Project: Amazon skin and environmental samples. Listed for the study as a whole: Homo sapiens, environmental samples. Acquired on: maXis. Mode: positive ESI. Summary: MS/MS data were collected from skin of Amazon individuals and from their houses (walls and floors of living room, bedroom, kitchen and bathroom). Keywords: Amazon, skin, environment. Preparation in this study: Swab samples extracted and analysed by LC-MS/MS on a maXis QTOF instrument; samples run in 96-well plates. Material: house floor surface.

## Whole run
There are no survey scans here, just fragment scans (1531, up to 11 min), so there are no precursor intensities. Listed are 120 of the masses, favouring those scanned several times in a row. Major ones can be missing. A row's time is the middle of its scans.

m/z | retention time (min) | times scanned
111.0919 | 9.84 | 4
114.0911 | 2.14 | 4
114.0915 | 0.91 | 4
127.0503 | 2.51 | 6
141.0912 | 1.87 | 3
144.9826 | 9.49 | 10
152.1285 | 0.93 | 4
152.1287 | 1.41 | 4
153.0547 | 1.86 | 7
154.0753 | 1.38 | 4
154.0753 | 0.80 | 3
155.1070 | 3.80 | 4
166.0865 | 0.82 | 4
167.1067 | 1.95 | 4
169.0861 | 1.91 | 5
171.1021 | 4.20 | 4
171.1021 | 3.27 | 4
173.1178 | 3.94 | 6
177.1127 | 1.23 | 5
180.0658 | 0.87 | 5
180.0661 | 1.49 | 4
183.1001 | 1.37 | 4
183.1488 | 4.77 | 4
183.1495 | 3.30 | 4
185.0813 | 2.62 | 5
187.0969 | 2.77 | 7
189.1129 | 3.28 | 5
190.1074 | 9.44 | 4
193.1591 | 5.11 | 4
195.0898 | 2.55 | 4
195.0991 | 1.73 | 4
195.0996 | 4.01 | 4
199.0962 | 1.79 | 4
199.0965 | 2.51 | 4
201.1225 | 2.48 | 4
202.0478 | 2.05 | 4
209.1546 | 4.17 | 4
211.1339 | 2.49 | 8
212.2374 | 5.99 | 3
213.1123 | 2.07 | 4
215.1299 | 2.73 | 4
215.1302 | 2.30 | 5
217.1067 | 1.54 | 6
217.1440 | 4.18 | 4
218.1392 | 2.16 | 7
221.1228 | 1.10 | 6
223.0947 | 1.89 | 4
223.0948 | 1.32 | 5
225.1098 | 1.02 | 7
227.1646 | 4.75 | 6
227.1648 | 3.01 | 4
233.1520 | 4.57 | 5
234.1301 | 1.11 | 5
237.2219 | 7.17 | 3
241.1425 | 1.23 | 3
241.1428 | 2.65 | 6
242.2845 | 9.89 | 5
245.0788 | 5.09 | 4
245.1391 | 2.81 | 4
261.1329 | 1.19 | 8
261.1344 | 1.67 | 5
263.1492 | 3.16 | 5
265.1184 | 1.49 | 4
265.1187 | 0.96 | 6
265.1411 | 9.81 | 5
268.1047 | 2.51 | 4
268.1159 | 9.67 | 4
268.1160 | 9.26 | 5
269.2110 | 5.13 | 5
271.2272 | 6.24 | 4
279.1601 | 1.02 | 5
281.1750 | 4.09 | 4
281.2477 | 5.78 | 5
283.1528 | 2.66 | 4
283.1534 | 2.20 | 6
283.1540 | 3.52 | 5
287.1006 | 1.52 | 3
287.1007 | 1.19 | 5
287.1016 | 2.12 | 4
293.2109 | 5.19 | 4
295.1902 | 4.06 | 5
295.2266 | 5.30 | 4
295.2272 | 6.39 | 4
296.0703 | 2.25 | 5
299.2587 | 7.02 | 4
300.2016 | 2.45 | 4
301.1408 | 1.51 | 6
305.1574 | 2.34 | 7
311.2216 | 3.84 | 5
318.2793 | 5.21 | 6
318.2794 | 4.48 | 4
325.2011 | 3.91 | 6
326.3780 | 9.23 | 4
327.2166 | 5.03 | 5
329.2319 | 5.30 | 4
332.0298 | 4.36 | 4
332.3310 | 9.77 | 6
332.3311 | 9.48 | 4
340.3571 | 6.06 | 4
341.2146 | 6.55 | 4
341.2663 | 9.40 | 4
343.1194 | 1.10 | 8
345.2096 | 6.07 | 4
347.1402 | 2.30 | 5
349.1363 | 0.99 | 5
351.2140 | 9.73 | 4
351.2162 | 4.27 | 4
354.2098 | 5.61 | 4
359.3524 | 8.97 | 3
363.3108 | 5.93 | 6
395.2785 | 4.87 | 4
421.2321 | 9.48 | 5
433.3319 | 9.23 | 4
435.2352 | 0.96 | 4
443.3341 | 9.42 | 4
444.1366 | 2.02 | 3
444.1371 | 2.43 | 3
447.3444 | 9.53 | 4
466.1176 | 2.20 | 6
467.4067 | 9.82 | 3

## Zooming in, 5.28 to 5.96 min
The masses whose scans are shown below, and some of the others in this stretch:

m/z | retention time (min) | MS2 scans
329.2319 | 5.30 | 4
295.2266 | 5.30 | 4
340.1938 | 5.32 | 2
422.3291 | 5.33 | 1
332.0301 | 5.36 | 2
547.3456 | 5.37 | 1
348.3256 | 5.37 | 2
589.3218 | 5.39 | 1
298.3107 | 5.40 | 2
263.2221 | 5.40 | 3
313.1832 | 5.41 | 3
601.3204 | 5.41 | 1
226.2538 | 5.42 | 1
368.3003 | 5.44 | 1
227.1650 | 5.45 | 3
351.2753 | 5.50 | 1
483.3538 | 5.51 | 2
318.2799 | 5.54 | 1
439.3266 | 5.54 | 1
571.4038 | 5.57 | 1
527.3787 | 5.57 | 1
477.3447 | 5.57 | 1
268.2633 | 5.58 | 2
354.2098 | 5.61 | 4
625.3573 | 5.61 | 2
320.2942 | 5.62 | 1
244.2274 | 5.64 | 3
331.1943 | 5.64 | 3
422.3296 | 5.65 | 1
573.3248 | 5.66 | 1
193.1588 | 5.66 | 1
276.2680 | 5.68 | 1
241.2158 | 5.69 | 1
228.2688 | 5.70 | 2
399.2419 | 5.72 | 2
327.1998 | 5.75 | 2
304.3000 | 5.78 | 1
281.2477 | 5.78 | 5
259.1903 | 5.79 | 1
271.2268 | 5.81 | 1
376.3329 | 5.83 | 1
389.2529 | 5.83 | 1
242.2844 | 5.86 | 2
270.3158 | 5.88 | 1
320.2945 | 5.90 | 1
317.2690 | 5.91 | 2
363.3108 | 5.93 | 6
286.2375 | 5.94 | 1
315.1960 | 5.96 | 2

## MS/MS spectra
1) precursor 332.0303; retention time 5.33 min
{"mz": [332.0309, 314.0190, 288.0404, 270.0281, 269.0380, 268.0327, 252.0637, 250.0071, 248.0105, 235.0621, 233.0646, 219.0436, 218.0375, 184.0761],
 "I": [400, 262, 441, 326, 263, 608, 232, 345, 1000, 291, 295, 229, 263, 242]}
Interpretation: C14H10ClF3NO3+; most likely C14H9ClF3NO3 as [M+H]+. No structure assigned.
Possible structures for C14H9ClF3NO3 [M+H]+ (probability): 21% 8-hydroxyefavirenz, O=C1Nc2c(O)cc(Cl)cc2C(C#CC2CC2)(C(F)(F)F)O1; 9% O=C1Nc2cc(O)c(Cl)cc2C(C#CC2CC2)(C(F)(F)F)O1; 70% not listed
Peaks: 332.0309: C14H10ClF3NO3+ (precursor); 314.0190: C14H8ClF3NO2+; 288.0404: C13H10ClF3NO+; 270.0281: C13H8ClF3N+; 268.0327: C13H9ClF2NO+; 252.0637: C13H9F3NO+; 248.0105: C12H7ClNO3+; 219.0436: C12H10ClNO+•; 184.0761: C12H10NO+

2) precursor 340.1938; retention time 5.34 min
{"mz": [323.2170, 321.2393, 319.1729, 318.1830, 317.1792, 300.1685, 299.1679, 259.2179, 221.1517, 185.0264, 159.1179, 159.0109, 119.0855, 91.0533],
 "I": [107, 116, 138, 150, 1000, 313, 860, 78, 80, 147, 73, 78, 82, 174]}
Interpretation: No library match. No confident formula. By mass alone: 119.0855 C9H11+.

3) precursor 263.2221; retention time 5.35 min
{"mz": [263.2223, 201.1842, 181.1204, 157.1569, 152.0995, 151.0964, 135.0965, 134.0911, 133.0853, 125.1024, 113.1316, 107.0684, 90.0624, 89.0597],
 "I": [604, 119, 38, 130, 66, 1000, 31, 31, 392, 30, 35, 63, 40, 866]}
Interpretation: C14H31O4+; most likely C14H30O4 as [M+H]+. No structure assigned.
Possible structures for C14H30O4 [M+H]+ (probability): 50% 2-[2-(2-octoxyethoxy)ethoxy]ethanol, CCCCCCCCOCCOCCOCCO; 4% 2-[2-[2-(2-ethylhexoxy)ethoxy]ethoxy]ethanol, CCCCC(CC)COCCOCCOCCO; 46% not listed
Peaks: 263.2223: C14H31O4+ (precursor); 201.1842: C12H25O2+; 151.0964: C6H15O4+

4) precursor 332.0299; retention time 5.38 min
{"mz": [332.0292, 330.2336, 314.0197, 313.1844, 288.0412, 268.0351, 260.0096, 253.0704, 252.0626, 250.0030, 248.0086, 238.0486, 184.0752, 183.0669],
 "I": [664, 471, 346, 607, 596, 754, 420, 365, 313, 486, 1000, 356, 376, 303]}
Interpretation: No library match. No confident formula. Mass differences fit H2O to 314.0197, CO2 to 288.0412.

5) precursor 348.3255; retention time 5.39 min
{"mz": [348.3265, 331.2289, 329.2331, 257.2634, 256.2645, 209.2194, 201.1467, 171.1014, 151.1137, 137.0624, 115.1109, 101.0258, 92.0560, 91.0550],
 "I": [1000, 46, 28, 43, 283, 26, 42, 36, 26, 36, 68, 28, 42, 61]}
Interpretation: Ion formula probably C23H42NO+.
Peaks: 348.3265: C23H42NO+ (precursor); 256.2645: C16H34NO+; 115.1109: C7H15O+; 91.0550: C7H7+

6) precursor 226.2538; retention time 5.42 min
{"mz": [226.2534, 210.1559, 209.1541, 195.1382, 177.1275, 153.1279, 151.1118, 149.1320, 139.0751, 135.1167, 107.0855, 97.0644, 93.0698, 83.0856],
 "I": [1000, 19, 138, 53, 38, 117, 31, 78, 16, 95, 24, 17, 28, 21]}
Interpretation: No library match. No confident formula. By mass alone: 83.0856 C6H11+.

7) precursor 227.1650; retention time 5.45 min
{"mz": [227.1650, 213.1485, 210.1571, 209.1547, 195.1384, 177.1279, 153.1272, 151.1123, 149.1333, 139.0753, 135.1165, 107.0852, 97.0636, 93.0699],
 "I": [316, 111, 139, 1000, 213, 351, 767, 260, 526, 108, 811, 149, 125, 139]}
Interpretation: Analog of Methyl jasmonate (CCC=CCC1C(=O)CCC1CC(=O)OC); mass difference +2.0157, +H2. 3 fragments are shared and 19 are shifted. Formula C13H22O3, [M+H]+. Treat the relationship as a lead only.
Peaks: 227.1650: C13H23O3+ (precursor); 213.1485: C12H21O3+; 209.1547: C13H21O2+; 195.1384: C12H19O2+; 177.1279: C12H17O+; 153.1272: C10H17O+; 151.1123: C10H15O+; 149.1333: C11H17+; 139.0753: C8H11O2+; 135.1165: C10H15+; 107.0852: C8H11+; 93.0699: C7H9+

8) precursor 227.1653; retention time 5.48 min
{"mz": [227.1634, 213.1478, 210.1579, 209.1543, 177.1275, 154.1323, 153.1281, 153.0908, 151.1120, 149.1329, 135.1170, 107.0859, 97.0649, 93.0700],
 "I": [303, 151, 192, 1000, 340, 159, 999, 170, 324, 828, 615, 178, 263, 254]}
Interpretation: C13H23O3+; most likely C13H22O3 as [M+H]+. No structure assigned.
Possible structures for C13H22O3 [M+H]+ (probability): 42% Methyl dihydrojasmonate, CCCCCC1C(=O)CCC1CC(=O)OC; 58% not listed
Peaks: 227.1634: C13H23O3+ (precursor); 213.1478: C12H21O3+; 209.1543: C13H21O2+; 177.1275: C12H17O+; 153.1281: C10H17O+; 153.0908: C9H13O2+; 151.1120: C10H15O+; 149.1329: C11H17+; 135.1170: C10H15+; 107.0859: C8H11+; 97.0649: C6H9O+; 93.0700: C7H9+

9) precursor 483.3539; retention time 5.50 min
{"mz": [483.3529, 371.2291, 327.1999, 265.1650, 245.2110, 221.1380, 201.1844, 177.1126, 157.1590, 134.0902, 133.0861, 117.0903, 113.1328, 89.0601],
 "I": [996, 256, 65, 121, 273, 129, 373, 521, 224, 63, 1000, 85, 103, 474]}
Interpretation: C24H51O9+; most likely C24H50O9 as [M+H]+. No structure assigned. Class: Organooxygen compounds.
Possible structures for C24H50O9 [M+H]+ (probability): 27% CCCCCCCCOCCOCCOCCOCCOCCOCCOCCOCCO; 73% not listed
Peaks: 483.3529: C24H51O9+ (precursor); 371.2291: C16H35O9+; 327.1999: C14H31O8+; 265.1650: C12H25O6+; 245.2110: C14H29O3+; 221.1380: C10H21O5+; 201.1844: C12H25O2+; 177.1126: C8H17O4+; 157.1590: C10H21O+; 133.0861: C6H13O3+; 117.0903: C6H13O2+; 113.1328: C8H17+; 89.0601: C4H9O2+

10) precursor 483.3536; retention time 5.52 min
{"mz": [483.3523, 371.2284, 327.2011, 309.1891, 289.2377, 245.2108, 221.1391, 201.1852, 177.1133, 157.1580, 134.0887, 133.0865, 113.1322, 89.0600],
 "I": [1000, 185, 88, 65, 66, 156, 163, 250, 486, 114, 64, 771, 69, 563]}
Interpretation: C24H51O9+; most likely C24H50O9 as [M+H]+. No structure assigned. Class: Organooxygen compounds.
Possible structures for C24H50O9 [M+H]+ (probability): 27% CCCCCCCCOCCOCCOCCOCCOCCOCCOCCOCCO; 73% not listed
Peaks: 483.3523: C24H51O9+ (precursor); 371.2284: C16H35O9+; 327.2011: C14H31O8+; 309.1891: C14H29O7+; 289.2377: C16H33O4+; 245.2108: C14H29O3+; 221.1391: C10H21O5+; 201.1852: C12H25O2+; 177.1133: C8H17O4+; 157.1580: C10H21O+; 133.0865: C6H13O3+; 113.1322: C8H17+; 89.0600: C4H9O2+

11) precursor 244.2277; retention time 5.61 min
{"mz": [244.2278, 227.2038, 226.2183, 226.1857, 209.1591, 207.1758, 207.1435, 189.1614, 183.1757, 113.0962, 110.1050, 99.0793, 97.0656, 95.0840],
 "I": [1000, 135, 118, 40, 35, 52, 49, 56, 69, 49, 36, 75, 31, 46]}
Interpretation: Composition C14H30NO2+; not identified further. A better scan would help confirm this.

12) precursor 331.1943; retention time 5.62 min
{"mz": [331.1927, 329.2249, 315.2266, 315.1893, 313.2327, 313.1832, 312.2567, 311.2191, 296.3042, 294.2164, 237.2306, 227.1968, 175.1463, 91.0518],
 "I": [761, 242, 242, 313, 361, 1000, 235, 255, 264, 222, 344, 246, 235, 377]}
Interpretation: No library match. No confident formula. Mass differences fit H2O to 313.1832.

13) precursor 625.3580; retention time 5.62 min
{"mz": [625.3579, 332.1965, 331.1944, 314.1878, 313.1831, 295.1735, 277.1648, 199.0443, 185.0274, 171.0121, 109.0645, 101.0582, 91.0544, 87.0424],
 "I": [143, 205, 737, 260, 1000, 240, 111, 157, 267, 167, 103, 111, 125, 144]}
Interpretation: Ion formula probably C33H53O11+. A better scan would help confirm this.

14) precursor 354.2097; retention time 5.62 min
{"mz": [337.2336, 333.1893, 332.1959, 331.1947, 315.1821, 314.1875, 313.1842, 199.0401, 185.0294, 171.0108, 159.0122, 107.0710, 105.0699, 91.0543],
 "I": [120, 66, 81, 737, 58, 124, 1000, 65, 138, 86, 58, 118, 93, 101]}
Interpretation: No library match. No confident formula. By mass alone: 107.0710 C4H11O3+, 105.0699 C8H9+, 91.0543 C7H7+.

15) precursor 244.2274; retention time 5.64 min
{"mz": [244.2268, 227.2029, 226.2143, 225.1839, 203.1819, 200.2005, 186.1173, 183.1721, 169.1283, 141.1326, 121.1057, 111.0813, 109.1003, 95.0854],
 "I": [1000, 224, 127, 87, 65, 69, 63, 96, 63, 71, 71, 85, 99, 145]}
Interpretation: Composition C14H30NO2+; not identified further.

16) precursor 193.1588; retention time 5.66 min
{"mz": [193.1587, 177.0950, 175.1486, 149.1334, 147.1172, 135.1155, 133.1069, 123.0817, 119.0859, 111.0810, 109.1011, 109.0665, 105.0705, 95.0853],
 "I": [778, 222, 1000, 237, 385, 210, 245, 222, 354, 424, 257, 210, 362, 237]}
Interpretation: C13H21O+; most likely C13H20O as [M+H]+. No structure assigned.

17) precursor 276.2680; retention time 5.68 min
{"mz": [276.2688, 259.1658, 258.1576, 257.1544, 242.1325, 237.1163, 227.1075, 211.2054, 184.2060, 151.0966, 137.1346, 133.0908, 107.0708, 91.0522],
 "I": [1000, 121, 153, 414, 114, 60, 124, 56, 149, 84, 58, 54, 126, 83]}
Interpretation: Ion formula probably C19H34N+. A better scan would help confirm this.

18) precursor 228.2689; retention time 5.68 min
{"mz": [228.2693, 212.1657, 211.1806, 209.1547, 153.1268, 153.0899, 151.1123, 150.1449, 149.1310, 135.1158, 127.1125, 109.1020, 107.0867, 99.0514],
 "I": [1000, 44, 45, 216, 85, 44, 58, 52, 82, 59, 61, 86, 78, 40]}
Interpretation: Ion formula probably C15H34N+.

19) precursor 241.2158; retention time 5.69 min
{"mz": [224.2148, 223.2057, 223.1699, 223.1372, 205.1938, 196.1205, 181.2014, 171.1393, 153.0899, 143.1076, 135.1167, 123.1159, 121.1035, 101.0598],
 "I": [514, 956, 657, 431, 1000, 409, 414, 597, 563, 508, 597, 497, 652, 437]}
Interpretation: Composition C15H29O2+; not identified further. Some main peaks are unassigned, so the spectrum may be mixed.

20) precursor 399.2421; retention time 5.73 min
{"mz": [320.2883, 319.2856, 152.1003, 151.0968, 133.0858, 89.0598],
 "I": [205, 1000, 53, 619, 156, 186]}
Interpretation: Tentatively 2-[2-(2-dodecoxyethoxy)ethoxy]ethyl hydrogen sulfate, CCCCCCCCCCCCOCCOCCOCCOS(=O)(=O)O or a related isomer (C18H38O7S, [M+H]+).
Peaks: 319.2856: C18H39O4+; 151.0968: C6H15O4+; 133.0858: C6H13O3+; 89.0598: C4H9O2+

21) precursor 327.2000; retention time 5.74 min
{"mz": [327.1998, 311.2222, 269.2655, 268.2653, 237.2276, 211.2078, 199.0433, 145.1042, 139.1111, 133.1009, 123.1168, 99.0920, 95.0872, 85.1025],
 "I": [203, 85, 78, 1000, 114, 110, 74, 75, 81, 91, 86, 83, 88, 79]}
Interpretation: Ion formula probably C18H31O3S+. A better scan would help confirm this. Some main peaks are unassigned, so the spectrum may be mixed.

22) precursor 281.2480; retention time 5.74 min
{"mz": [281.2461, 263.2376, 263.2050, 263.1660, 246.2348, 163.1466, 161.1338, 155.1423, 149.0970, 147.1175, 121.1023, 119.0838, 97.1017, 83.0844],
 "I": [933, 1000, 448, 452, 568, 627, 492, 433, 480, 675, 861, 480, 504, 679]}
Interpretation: Composition C18H33O2+; not identified further. A better scan would help confirm this.

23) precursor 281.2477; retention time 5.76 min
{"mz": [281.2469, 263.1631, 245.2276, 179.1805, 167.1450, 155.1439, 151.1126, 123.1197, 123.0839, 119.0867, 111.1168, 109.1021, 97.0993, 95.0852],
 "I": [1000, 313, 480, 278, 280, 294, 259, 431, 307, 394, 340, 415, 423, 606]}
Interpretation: Composition C18H33O2+; not identified further.

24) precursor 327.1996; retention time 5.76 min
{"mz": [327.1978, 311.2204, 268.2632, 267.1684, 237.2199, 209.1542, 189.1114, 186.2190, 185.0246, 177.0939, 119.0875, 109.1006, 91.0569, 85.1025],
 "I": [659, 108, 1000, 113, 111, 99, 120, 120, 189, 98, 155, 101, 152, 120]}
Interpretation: Ion formula probably C18H31O3S+. A better scan would help confirm this.

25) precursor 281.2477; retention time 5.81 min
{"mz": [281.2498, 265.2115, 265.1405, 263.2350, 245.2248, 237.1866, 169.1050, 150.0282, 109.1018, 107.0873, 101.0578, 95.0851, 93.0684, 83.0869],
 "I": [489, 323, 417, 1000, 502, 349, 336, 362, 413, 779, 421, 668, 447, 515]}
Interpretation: Ion formula probably C18H33O2+. A better scan would help confirm this. Some main peaks are unassigned, so the spectrum may be mixed.

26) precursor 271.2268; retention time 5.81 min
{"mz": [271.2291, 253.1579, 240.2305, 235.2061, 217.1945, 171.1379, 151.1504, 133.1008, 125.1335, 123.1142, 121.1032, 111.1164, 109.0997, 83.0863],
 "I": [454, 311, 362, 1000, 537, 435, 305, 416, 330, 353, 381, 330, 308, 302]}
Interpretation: Composition C16H31O3+; not identified further.

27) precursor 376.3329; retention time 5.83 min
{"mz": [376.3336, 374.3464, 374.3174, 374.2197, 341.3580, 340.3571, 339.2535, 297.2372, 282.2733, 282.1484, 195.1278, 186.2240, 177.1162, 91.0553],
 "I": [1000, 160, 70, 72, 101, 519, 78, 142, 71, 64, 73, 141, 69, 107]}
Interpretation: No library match. No confident formula. Mass differences fit HCl to 340.3571. By mass alone: 91.0553 C7H7+. Often a marker: 91.0553 (benzyl or tropylium); isomers are possible.

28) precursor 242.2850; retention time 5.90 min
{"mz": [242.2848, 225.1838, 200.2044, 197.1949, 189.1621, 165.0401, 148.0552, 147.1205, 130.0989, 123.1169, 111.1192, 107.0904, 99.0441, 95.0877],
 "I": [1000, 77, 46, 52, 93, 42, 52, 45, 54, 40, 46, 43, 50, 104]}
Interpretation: Ion formula probably C16H36N+.

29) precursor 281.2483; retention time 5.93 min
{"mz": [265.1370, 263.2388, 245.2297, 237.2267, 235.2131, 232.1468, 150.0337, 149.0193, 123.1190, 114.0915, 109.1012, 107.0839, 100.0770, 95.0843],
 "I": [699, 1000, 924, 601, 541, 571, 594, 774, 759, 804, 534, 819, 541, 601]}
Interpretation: Composition C18H33O2+; not identified further. Some main peaks are unassigned, so the spectrum may be mixed.

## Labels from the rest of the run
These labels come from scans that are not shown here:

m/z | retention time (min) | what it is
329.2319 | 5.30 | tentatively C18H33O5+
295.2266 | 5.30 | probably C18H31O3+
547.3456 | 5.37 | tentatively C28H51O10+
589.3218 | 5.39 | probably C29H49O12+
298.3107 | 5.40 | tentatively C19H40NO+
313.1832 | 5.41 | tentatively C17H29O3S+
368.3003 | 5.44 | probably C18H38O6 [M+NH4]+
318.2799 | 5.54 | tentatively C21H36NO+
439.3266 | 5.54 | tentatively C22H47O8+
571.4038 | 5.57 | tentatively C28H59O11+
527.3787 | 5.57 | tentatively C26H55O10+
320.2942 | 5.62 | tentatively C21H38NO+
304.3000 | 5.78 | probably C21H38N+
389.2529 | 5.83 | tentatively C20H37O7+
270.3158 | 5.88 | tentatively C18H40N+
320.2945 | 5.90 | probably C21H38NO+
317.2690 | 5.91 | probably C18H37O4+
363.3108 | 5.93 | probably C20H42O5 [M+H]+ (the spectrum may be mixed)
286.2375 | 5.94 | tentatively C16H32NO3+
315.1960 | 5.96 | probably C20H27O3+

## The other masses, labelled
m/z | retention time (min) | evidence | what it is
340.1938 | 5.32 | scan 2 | unknown
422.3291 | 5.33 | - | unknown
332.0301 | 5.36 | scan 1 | probably C14H9ClF3NO3 [M+H]+
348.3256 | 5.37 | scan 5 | tentatively C23H42NO+
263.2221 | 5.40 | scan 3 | probably C14H30O4 [M+H]+
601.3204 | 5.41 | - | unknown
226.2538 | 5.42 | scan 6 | unknown
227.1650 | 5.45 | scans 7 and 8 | probably C13H22O3 [M+H]+
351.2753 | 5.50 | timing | probably [M+H]+ of the molecule that gives 368.3003 (C18H38O6)
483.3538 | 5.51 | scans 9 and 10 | probably C24H50O9 [M+H]+
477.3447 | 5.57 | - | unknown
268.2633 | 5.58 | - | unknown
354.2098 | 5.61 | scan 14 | unknown
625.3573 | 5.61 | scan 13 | tentatively C33H53O11+
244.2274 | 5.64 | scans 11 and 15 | probably C14H30NO2+
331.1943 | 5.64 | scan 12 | unknown
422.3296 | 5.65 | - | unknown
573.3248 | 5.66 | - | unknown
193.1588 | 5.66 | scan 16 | probably C13H20O [M+H]+
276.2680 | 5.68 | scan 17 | tentatively C19H34N+
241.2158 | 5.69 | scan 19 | probably C15H29O2+ (the spectrum may be mixed)
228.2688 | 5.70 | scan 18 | tentatively C15H34N+
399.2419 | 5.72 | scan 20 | tentatively 2-[2-(2-dodecoxyethoxy)ethoxy]ethyl hydrogen sulfate or an isomer, C18H38O7S [M+H]+, usually a lab contaminant
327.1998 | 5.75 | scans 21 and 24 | tentatively C18H31O3S+ (the spectrum may be mixed)
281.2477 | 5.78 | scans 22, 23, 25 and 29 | probably C18H33O2+
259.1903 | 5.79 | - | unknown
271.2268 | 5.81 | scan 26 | probably C16H31O3+
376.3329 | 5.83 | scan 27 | unknown
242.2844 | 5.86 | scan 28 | tentatively C16H36N+

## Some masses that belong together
- At 5.44 min, 2 masses probably come from one molecule, C18H38O6: 368.3003 [M+NH4]+ and 351.2753 [M+H]+.